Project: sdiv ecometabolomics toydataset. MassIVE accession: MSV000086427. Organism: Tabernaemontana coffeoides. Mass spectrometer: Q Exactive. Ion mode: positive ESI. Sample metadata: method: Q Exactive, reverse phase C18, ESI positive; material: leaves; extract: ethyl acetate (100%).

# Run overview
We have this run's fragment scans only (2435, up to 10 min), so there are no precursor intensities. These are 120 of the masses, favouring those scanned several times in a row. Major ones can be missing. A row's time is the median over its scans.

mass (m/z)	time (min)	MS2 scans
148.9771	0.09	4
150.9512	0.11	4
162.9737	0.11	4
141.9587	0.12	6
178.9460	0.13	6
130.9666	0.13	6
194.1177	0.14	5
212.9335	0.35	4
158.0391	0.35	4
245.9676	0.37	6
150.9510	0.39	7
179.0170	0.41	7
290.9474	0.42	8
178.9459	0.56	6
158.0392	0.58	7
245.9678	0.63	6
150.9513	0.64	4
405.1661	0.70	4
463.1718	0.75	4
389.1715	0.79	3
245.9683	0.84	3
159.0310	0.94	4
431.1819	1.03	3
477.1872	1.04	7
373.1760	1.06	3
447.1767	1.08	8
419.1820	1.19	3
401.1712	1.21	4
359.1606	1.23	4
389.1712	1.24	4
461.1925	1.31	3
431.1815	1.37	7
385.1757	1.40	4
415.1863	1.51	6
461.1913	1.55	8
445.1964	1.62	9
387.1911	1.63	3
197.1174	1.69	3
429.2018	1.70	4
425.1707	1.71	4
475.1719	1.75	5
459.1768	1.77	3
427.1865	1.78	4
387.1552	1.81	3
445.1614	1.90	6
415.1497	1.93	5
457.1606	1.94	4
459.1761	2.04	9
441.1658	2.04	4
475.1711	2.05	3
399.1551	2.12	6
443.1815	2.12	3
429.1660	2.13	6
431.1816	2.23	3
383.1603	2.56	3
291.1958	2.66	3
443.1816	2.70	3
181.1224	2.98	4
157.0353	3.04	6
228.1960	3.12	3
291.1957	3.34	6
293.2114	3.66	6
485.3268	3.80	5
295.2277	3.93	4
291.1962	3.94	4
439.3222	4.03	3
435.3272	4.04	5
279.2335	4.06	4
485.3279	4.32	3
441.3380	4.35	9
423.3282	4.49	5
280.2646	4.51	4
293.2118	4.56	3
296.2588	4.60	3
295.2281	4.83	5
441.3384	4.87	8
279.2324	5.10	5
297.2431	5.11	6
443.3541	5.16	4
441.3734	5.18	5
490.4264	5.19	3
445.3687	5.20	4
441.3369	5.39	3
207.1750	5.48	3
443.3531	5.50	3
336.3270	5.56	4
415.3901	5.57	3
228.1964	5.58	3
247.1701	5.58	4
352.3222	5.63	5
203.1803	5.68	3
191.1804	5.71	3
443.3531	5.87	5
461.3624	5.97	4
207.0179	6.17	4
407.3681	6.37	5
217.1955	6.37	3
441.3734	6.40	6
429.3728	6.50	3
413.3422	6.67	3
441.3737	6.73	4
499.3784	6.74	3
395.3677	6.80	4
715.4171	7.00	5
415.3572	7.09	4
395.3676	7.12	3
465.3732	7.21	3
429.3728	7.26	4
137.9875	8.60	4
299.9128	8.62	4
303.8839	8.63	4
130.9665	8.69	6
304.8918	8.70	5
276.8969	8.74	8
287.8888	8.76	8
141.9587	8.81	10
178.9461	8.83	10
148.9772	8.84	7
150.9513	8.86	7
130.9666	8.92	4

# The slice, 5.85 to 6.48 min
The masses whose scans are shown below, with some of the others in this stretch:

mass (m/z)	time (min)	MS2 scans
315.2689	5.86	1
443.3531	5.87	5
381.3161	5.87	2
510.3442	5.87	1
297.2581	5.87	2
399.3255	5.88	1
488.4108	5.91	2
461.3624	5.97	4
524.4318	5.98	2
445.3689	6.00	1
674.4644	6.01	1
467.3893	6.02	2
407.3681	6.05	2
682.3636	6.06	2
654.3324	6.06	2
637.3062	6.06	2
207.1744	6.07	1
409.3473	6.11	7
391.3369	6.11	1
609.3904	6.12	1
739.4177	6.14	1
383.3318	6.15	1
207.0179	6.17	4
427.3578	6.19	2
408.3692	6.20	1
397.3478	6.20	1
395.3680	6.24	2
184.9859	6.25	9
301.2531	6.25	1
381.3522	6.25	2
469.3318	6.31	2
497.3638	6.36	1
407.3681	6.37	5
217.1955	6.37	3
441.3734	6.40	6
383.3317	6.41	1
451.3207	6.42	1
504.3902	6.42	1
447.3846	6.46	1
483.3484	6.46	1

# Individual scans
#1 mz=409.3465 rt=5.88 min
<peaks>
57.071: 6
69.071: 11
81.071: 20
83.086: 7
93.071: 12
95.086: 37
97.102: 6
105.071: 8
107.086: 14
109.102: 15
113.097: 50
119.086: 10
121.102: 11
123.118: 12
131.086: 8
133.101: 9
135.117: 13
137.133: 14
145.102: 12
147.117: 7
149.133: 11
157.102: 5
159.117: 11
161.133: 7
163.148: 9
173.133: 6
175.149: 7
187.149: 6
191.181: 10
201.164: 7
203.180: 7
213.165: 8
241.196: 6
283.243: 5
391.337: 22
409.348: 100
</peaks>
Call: Composition C29H45O+; not identified further. Class: Steroids and steroid derivatives.
Fragment ions: 57.071 C4H9+ | 69.071 C5H9+ | 81.071 C6H9+ | 83.086 C6H11+ | 93.071 C7H9+ | 95.086 C7H11+ | 97.102 C7H13+ | 105.071 C8H9+ | 107.086 C8H11+ | 109.102 C8H13+ | 113.097 C7H13O+ | 119.086 C9H11+ | 123.118 C9H15+ | 131.086 C10H11+ | 133.101 C10H13+ | 135.117 C10H15+ | 137.133 C10H17+ | 145.102 C11H13+ | 147.117 C11H15+ | 149.133 C11H17+ | 157.102 C12H13+ | 159.117 C12H15+ | 161.133 C12H17+ | 163.148 C12H19+ | 173.133 C13H17+ | 175.149 C13H19+ | 187.149 C14H19+ | 191.181 C14H23+ | 201.164 C15H21+ | 203.180 C15H23+ | 213.165 C16H21+ | 241.196 C18H25+ | 283.243 C21H31+ | 391.337 C29H43+ loss of H2O | 409.348 C29H45O+ precursor

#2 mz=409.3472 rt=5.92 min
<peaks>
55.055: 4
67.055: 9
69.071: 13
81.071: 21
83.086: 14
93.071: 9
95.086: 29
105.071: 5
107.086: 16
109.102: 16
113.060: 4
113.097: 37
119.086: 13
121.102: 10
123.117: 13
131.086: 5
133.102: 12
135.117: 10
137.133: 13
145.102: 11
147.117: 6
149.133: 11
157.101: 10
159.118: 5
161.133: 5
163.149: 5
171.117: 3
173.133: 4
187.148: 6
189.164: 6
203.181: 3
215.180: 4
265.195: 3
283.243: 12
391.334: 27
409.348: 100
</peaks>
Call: Composition C29H45O+; not identified further. Class: Steroids and steroid derivatives.
Fragment ions: 55.055 C4H7+ | 67.055 C5H7+ | 69.071 C5H9+ | 81.071 C6H9+ | 83.086 C6H11+ | 93.071 C7H9+ | 95.086 C7H11+ | 105.071 C8H9+ | 107.086 C8H11+ | 109.102 C8H13+ | 113.097 C7H13O+ | 119.086 C9H11+ | 123.117 C9H15+ | 131.086 C10H11+ | 133.102 C10H13+ | 135.117 C10H15+ | 137.133 C10H17+ | 145.102 C11H13+ | 147.117 C11H15+ | 149.133 C11H17+ | 157.101 C12H13+ | 159.118 C12H15+ | 161.133 C12H17+ | 163.149 C12H19+ | 171.117 C13H15+ | 173.133 C13H17+ | 187.148 C14H19+ | 189.164 C14H21+ | 203.181 C15H23+ | 215.180 C16H23+ | 265.195 C20H25+ | 283.243 C21H31+ | 409.348 C29H45O+ precursor

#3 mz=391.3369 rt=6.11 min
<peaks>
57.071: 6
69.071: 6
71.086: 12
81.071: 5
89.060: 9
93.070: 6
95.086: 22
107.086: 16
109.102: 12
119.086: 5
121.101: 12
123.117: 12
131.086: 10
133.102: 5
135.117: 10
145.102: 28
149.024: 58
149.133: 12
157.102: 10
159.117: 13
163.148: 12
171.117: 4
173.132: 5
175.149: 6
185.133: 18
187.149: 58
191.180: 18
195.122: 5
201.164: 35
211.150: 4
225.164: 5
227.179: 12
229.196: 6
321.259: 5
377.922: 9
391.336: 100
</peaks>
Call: Tentative composition C29H43+. Another ion of the same compound would help confirm this.
Fragment ions: 57.071 C4H9+ | 69.071 C5H9+ | 71.086 C5H11+ | 81.071 C6H9+ | 93.070 C7H9+ | 95.086 C7H11+ | 107.086 C8H11+ | 109.102 C8H13+ | 119.086 C9H11+ | 123.117 C9H15+ | 131.086 C10H11+ | 133.102 C10H13+ | 135.117 C10H15+ | 145.102 C11H13+ | 149.133 C11H17+ | 157.102 C12H13+ | 159.117 C12H15+ | 163.148 C12H19+ | 171.117 C13H15+ | 173.132 C13H17+ | 175.149 C13H19+ | 185.133 C14H17+ | 187.149 C14H19+ | 191.180 C14H23+ | 201.164 C15H21+ | 211.150 C16H19+ | 225.164 C17H21+ | 227.179 C17H23+ | 229.196 C17H25+ | 321.259 C24H33+ loss of C5H10 | 391.336 C29H43+ precursor

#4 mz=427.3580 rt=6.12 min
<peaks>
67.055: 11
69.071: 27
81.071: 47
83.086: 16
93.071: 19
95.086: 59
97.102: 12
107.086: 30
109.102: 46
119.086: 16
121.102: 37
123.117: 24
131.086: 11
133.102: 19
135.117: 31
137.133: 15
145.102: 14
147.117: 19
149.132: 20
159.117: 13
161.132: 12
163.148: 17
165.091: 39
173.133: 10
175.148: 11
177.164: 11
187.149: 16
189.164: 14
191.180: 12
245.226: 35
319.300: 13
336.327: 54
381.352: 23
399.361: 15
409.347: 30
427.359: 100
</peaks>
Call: Composition C29H47O2+; not identified further.
Fragment ions: 67.055 C5H7+ | 69.071 C5H9+ | 81.071 C6H9+ | 83.086 C6H11+ | 93.071 C7H9+ | 95.086 C7H11+ | 97.102 C7H13+ | 107.086 C8H11+ | 109.102 C8H13+ | 119.086 C9H11+ | 123.117 C9H15+ | 131.086 C10H11+ | 133.102 C10H13+ | 135.117 C10H15+ | 137.133 C10H17+ | 145.102 C11H13+ | 147.117 C11H15+ | 149.132 C11H17+ | 159.117 C12H15+ | 161.132 C12H17+ | 163.148 C12H19+ | 165.091 C10H13O2+ | 173.133 C13H17+ | 175.148 C13H19+ | 177.164 C13H21+ | 187.149 C14H19+ | 189.164 C14H21+ | 191.180 C14H23+ | 245.226 C18H29+ | 319.300 C22H39O+ | 381.352 C28H45+ loss of CH2O2 | 399.361 C28H47O+ loss of CO | 409.347 C29H45O+ loss of H2O | 427.359 C29H47O2+ precursor

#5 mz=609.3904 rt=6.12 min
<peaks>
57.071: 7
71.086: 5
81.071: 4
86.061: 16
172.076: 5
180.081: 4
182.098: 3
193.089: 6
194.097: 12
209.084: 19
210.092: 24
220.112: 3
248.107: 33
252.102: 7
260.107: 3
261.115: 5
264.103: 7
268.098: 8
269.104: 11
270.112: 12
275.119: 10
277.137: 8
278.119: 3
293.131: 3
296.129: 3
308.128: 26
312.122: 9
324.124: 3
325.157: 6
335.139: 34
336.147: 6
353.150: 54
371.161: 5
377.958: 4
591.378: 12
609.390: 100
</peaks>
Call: Low-mass fragments fit 86.061 C4H8NO+, 81.071 C6H9+, 71.086 C5H11+, 57.071 C4H9+. Formula candidates: C36H53N2O6+, score 0.33.

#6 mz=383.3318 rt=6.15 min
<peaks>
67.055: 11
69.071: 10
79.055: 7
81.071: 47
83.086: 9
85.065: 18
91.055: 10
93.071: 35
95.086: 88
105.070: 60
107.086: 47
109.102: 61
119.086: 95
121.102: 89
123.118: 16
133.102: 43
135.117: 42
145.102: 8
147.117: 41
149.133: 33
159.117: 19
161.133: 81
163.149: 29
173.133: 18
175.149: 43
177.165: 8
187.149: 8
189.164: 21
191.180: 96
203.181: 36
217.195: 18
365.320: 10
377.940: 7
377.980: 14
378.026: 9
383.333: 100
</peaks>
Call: Composition C27H43O+; not identified further.
Fragment ions: 67.055 C5H7+ | 69.071 C5H9+ | 79.055 C6H7+ | 81.071 C6H9+ | 83.086 C6H11+ | 85.065 C5H9O+ | 91.055 C7H7+ | 93.071 C7H9+ | 95.086 C7H11+ | 105.070 C8H9+ | 107.086 C8H11+ | 109.102 C8H13+ | 119.086 C9H11+ | 123.118 C9H15+ | 133.102 C10H13+ | 135.117 C10H15+ | 145.102 C11H13+ | 147.117 C11H15+ | 149.133 C11H17+ | 159.117 C12H15+ | 161.133 C12H17+ | 163.149 C12H19+ | 173.133 C13H17+ | 175.149 C13H19+ | 177.165 C13H21+ | 187.149 C14H19+ | 189.164 C14H21+ | 191.180 C14H23+ | 203.181 C15H23+ | 217.195 C16H25+ | 365.320 C27H41+ loss of H2O | 383.333 C27H43O+ precursor

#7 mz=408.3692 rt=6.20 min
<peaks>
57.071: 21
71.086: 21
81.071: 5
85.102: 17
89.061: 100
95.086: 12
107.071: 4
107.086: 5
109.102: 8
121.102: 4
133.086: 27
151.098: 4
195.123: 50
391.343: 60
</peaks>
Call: Tentatively 2-[2-[2-(2-tetradecoxyethoxy)ethoxy]ethoxy]ethanol, CCCCCCCCCCCCCCOCCOCCOCCOCCO or a related isomer (C22H46O5, [M+NH4]+). Class: Organooxygen compounds.
Fragment ions: 57.071 C4H9+ | 71.086 C5H11+ | 81.071 C6H9+ | 85.102 C6H13+ | 95.086 C7H11+ | 107.071 C4H11O3+ | 107.086 C8H11+ | 109.102 C8H13+ | 151.098 C6H15O4+ | 195.123 C8H19O5+ | 391.343 C22H47O5+ loss of NH3

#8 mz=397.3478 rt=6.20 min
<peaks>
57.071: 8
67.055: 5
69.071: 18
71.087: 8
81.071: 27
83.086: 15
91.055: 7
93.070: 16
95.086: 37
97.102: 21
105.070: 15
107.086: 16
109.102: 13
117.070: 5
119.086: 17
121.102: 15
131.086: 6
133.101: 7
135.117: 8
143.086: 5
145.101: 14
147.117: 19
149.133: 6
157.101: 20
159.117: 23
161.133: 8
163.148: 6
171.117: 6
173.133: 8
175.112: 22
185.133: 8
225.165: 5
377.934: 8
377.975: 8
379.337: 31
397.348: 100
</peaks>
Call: Composition C28H45O+; not identified further. Class: Steroids and steroid derivatives.
Fragment ions: 57.071 C4H9+ | 67.055 C5H7+ | 69.071 C5H9+ | 71.087 C5H11+ | 81.071 C6H9+ | 83.086 C6H11+ | 91.055 C7H7+ | 93.070 C7H9+ | 95.086 C7H11+ | 97.102 C7H13+ | 105.070 C8H9+ | 107.086 C8H11+ | 109.102 C8H13+ | 117.070 C9H9+ | 119.086 C9H11+ | 131.086 C10H11+ | 133.101 C10H13+ | 135.117 C10H15+ | 143.086 C11H11+ | 145.101 C11H13+ | 147.117 C11H15+ | 149.133 C11H17+ | 157.101 C12H13+ | 159.117 C12H15+ | 161.133 C12H17+ | 163.148 C12H19+ | 171.117 C13H15+ | 173.133 C13H17+ | 175.112 C12H15O+ | 185.133 C14H17+ | 225.165 C17H21+ | 379.337 C28H43+ loss of H2O | 397.348 C28H45O+ precursor

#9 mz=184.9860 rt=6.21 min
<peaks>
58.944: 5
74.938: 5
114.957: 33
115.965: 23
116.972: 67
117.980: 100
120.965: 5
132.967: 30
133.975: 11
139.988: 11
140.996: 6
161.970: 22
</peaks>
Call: Likely inorganic or metal-containing ion.

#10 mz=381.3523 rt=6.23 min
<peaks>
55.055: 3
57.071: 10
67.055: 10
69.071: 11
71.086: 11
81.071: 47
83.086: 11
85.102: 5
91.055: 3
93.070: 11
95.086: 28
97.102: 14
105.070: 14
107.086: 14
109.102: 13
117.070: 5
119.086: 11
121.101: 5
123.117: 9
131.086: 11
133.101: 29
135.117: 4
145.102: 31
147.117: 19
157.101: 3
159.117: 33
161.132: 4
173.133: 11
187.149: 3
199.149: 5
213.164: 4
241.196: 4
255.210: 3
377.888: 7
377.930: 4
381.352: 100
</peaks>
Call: C28H45+; most likely C28H48O2 as [M+H-2H2O]+. No structure assigned. Class: Steroids and steroid derivatives.
Fragment ions: 55.055 C4H7+ | 57.071 C4H9+ | 67.055 C5H7+ | 69.071 C5H9+ | 71.086 C5H11+ | 81.071 C6H9+ | 83.086 C6H11+ | 85.102 C6H13+ | 91.055 C7H7+ | 93.070 C7H9+ | 95.086 C7H11+ | 97.102 C7H13+ | 105.070 C8H9+ | 107.086 C8H11+ | 109.102 C8H13+ | 117.070 C9H9+ | 119.086 C9H11+ | 123.117 C9H15+ | 131.086 C10H11+ | 133.101 C10H13+ | 135.117 C10H15+ | 145.102 C11H13+ | 147.117 C11H15+ | 157.101 C12H13+ | 159.117 C12H15+ | 173.133 C13H17+ | 187.149 C14H19+ | 199.149 C15H19+ | 213.164 C16H21+ | 241.196 C18H25+ | 381.352 C28H45+ precursor

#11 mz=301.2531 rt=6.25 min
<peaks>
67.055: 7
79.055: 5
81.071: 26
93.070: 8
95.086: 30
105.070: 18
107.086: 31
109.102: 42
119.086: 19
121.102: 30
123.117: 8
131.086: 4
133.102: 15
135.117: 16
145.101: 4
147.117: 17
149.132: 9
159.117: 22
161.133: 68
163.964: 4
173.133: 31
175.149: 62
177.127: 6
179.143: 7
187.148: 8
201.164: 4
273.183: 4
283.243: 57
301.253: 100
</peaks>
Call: Composition C21H33O+; not identified further. Class: Steroids and steroid derivatives.
Fragment ions: 67.055 C5H7+ | 79.055 C6H7+ | 81.071 C6H9+ | 93.070 C7H9+ | 95.086 C7H11+ | 105.070 C8H9+ | 107.086 C8H11+ | 109.102 C8H13+ | 119.086 C9H11+ | 123.117 C9H15+ | 131.086 C10H11+ | 133.102 C10H13+ | 135.117 C10H15+ | 145.101 C11H13+ | 147.117 C11H15+ | 149.132 C11H17+ | 159.117 C12H15+ | 161.133 C12H17+ | 173.133 C13H17+ | 175.149 C13H19+ | 177.127 C12H17O+ | 179.143 C12H19O+ | 187.148 C14H19+ | 201.164 C15H21+ | 283.243 C21H31+ loss of H2O | 301.253 C21H33O+ precursor

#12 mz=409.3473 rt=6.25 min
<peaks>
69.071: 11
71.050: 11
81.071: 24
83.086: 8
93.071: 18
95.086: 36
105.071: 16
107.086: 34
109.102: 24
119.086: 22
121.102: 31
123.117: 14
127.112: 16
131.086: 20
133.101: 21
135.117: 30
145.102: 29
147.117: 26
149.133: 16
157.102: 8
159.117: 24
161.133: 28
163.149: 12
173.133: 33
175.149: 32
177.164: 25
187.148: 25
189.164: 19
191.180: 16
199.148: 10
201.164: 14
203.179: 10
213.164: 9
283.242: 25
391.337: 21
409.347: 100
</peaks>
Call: Composition C29H45O+; not identified further.
Fragment ions: 69.071 C5H9+ | 71.050 C4H7O+ | 81.071 C6H9+ | 83.086 C6H11+ | 93.071 C7H9+ | 95.086 C7H11+ | 105.071 C8H9+ | 107.086 C8H11+ | 109.102 C8H13+ | 119.086 C9H11+ | 123.117 C9H15+ | 127.112 C8H15O+ | 131.086 C10H11+ | 133.101 C10H13+ | 135.117 C10H15+ | 145.102 C11H13+ | 147.117 C11H15+ | 149.133 C11H17+ | 157.102 C12H13+ | 159.117 C12H15+ | 161.133 C12H17+ | 163.149 C12H19+ | 173.133 C13H17+ | 175.149 C13H19+ | 177.164 C13H21+ | 187.148 C14H19+ | 189.164 C14H21+ | 191.180 C14H23+ | 199.148 C15H19+ | 201.164 C15H21+ | 213.164 C16H21+ | 283.242 C21H31+ | 391.337 C29H43+ loss of H2O | 409.347 C29H45O+ precursor

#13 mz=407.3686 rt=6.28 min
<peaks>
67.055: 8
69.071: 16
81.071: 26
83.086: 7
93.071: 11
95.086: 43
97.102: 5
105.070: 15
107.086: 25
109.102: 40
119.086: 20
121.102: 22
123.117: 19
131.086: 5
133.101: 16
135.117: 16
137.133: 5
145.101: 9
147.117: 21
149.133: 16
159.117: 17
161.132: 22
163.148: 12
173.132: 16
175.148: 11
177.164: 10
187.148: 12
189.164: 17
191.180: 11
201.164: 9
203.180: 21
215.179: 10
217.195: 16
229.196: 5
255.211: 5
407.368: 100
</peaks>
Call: Composition C30H47+; not identified further.
Fragment ions: 67.055 C5H7+ | 69.071 C5H9+ | 81.071 C6H9+ | 83.086 C6H11+ | 93.071 C7H9+ | 95.086 C7H11+ | 97.102 C7H13+ | 105.070 C8H9+ | 107.086 C8H11+ | 109.102 C8H13+ | 119.086 C9H11+ | 123.117 C9H15+ | 131.086 C10H11+ | 133.101 C10H13+ | 135.117 C10H15+ | 137.133 C10H17+ | 145.101 C11H13+ | 147.117 C11H15+ | 149.133 C11H17+ | 159.117 C12H15+ | 161.132 C12H17+ | 163.148 C12H19+ | 173.132 C13H17+ | 175.148 C13H19+ | 177.164 C13H21+ | 187.148 C14H19+ | 189.164 C14H21+ | 191.180 C14H23+ | 201.164 C15H21+ | 203.180 C15H23+ | 215.179 C16H23+ | 217.195 C16H25+ | 229.196 C17H25+ | 255.211 C19H27+ | 407.368 C30H47+ precursor

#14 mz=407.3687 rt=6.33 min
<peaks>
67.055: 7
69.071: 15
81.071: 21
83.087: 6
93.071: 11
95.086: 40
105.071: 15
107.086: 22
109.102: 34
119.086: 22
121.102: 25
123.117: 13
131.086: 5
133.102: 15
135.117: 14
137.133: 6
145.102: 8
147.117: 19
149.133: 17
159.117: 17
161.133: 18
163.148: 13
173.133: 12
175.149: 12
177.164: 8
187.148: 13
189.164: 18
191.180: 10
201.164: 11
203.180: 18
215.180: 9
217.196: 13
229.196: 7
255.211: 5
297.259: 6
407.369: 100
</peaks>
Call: Composition C30H47+; not identified further.
Fragment ions: 67.055 C5H7+ | 69.071 C5H9+ | 81.071 C6H9+ | 83.087 C6H11+ | 93.071 C7H9+ | 95.086 C7H11+ | 105.071 C8H9+ | 107.086 C8H11+ | 109.102 C8H13+ | 119.086 C9H11+ | 123.117 C9H15+ | 131.086 C10H11+ | 133.102 C10H13+ | 135.117 C10H15+ | 137.133 C10H17+ | 145.102 C11H13+ | 147.117 C11H15+ | 149.133 C11H17+ | 159.117 C12H15+ | 161.133 C12H17+ | 163.148 C12H19+ | 173.133 C13H17+ | 175.149 C13H19+ | 177.164 C13H21+ | 187.148 C14H19+ | 189.164 C14H21+ | 191.180 C14H23+ | 201.164 C15H21+ | 203.180 C15H23+ | 215.180 C16H23+ | 217.196 C16H25+ | 229.196 C17H25+ | 255.211 C19H27+ | 297.259 C22H33+ | 407.369 C30H47+ precursor

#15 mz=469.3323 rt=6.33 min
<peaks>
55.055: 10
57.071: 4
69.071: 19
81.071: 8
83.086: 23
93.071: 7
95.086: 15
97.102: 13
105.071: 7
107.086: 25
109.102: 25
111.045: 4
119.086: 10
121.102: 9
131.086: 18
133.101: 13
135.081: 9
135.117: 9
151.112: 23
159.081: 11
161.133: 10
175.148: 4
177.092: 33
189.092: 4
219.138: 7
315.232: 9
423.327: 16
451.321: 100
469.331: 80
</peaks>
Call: Composition C30H45O4+; not identified further.
Fragment ions: 55.055 C4H7+ | 57.071 C4H9+ | 69.071 C5H9+ | 81.071 C6H9+ | 83.086 C6H11+ | 93.071 C7H9+ | 95.086 C7H11+ | 97.102 C7H13+ | 105.071 C8H9+ | 107.086 C8H11+ | 109.102 C8H13+ | 111.045 C6H7O2+ | 119.086 C9H11+ | 131.086 C10H11+ | 133.101 C10H13+ | 135.081 C9H11O+ | 135.117 C10H15+ | 151.112 C10H15O+ | 159.081 C11H11O+ | 161.133 C12H17+ | 175.148 C13H19+ | 177.092 C11H13O2+ | 189.092 C12H13O2+ | 219.138 C14H19O2+ | 315.232 C21H31O2+ | 423.327 C29H43O2+ loss of CH2O2 | 451.321 C30H43O3+ loss of H2O | 469.331 C30H45O4+ precursor

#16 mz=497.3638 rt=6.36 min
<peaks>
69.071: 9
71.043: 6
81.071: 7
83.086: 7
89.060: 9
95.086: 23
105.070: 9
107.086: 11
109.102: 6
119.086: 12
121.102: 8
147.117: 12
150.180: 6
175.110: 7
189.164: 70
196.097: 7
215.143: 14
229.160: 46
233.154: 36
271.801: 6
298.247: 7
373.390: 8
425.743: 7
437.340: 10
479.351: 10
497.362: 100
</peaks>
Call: Composition C32H49O4+; not identified further.
Fragment ions: 69.071 C5H9+ | 81.071 C6H9+ | 83.086 C6H11+ | 95.086 C7H11+ | 105.070 C8H9+ | 107.086 C8H11+ | 109.102 C8H13+ | 119.086 C9H11+ | 147.117 C11H15+ | 189.164 C14H21+ | 215.143 C15H19O+ | 229.160 C16H21O+ | 233.154 C15H21O2+ | 479.351 C32H47O3+ loss of H2O | 497.362 C32H49O4+ precursor

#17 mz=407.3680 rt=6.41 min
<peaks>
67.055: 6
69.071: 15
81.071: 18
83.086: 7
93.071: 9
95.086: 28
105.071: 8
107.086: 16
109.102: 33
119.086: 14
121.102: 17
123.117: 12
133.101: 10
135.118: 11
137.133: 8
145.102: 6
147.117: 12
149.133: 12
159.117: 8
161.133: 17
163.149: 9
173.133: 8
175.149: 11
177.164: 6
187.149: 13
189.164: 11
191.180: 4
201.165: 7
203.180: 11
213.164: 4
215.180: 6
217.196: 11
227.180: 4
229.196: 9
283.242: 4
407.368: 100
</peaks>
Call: Composition C30H47+; not identified further.
Fragment ions: 67.055 C5H7+ | 69.071 C5H9+ | 81.071 C6H9+ | 83.086 C6H11+ | 93.071 C7H9+ | 95.086 C7H11+ | 105.071 C8H9+ | 107.086 C8H11+ | 109.102 C8H13+ | 119.086 C9H11+ | 123.117 C9H15+ | 133.101 C10H13+ | 135.118 C10H15+ | 137.133 C10H17+ | 145.102 C11H13+ | 147.117 C11H15+ | 149.133 C11H17+ | 159.117 C12H15+ | 161.133 C12H17+ | 163.149 C12H19+ | 173.133 C13H17+ | 175.149 C13H19+ | 177.164 C13H21+ | 187.149 C14H19+ | 189.164 C14H21+ | 191.180 C14H23+ | 201.165 C15H21+ | 203.180 C15H23+ | 213.164 C16H21+ | 215.180 C16H23+ | 217.196 C16H25+ | 227.180 C17H23+ | 229.196 C17H25+ | 283.242 C21H31+ | 407.368 C30H47+ precursor

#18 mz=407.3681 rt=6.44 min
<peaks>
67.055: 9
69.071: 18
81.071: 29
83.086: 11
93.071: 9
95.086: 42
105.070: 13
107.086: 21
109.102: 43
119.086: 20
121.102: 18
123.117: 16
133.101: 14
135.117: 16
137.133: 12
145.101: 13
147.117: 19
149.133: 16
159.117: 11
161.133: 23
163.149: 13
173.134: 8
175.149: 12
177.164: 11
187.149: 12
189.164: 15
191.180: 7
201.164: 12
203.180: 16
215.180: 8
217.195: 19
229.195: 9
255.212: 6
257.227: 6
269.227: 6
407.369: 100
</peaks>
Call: Composition C30H47+; not identified further.
Fragment ions: 67.055 C5H7+ | 69.071 C5H9+ | 81.071 C6H9+ | 83.086 C6H11+ | 93.071 C7H9+ | 95.086 C7H11+ | 105.070 C8H9+ | 107.086 C8H11+ | 109.102 C8H13+ | 119.086 C9H11+ | 123.117 C9H15+ | 133.101 C10H13+ | 135.117 C10H15+ | 137.133 C10H17+ | 145.101 C11H13+ | 147.117 C11H15+ | 149.133 C11H17+ | 159.117 C12H15+ | 161.133 C12H17+ | 163.149 C12H19+ | 173.134 C13H17+ | 175.149 C13H19+ | 177.164 C13H21+ | 187.149 C14H19+ | 189.164 C14H21+ | 191.180 C14H23+ | 201.164 C15H21+ | 203.180 C15H23+ | 215.180 C16H23+ | 217.195 C16H25+ | 229.195 C17H25+ | 255.212 C19H27+ | 257.227 C19H29+ | 269.227 C20H29+ | 407.369 C30H47+ precursor

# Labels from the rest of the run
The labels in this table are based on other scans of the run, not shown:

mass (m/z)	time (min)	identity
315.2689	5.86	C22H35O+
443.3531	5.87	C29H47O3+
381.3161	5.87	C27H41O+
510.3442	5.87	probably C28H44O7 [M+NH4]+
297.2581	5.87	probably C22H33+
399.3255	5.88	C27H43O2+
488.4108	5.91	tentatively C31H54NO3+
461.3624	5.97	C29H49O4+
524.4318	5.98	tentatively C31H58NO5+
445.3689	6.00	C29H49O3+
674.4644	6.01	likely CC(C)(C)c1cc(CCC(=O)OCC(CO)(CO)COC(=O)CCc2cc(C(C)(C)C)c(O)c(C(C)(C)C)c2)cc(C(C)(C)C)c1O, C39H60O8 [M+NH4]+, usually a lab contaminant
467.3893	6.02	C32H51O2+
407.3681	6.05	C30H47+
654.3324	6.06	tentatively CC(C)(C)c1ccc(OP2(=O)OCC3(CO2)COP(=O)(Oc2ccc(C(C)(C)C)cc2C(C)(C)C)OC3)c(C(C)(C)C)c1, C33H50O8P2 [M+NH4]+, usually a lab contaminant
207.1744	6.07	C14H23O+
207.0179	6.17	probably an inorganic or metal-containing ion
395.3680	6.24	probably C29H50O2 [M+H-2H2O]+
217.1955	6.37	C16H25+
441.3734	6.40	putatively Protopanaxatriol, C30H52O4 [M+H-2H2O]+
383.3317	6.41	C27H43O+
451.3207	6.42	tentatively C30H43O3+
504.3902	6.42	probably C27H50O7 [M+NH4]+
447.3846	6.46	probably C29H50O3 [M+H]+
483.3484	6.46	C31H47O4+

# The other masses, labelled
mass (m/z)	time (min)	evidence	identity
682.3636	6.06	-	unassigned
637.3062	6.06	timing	probably [M+H]+ of the molecule that gives 654.3324 (C33H50O8P2), usually a lab contaminant
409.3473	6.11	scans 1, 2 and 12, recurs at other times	C29H45O+ (perhaps background, or a peak's tail)
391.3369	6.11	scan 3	tentatively C29H43+
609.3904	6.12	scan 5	unassigned
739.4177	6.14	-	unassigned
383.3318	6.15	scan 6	C27H43O+
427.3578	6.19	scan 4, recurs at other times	C29H47O2+ (perhaps background, or a peak's tail)
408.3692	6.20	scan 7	tentatively 2-[2-[2-(2-tetradecoxyethoxy)ethoxy]ethoxy]ethanol or an isomer, C22H46O5 [M+NH4]+, usually a lab contaminant
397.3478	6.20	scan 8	C28H45O+
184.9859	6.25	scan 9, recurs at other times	probably an inorganic or metal-containing ion (perhaps background, or a peak's tail)
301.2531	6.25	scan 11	C21H33O+
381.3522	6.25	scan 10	probably C28H48O2 [M+H-2H2O]+
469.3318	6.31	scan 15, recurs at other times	C30H45O4+ (perhaps background, or a peak's tail)
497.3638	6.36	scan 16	C32H49O4+
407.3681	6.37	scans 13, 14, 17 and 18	C30H47+

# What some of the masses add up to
- At 6.06 min, 2 masses probably come from one molecule, tentatively CC(C)(C)c1ccc(OP2(=O)OCC3(CO2)COP(=O)(Oc2ccc(C(C)(C)C)cc2C(C)(C)C)OC3)c(C(C)(C)C)c1 (C33H50O8P2), usually a lab contaminant: 654.3324 [M+NH4]+ and 637.3062 [M+H]+.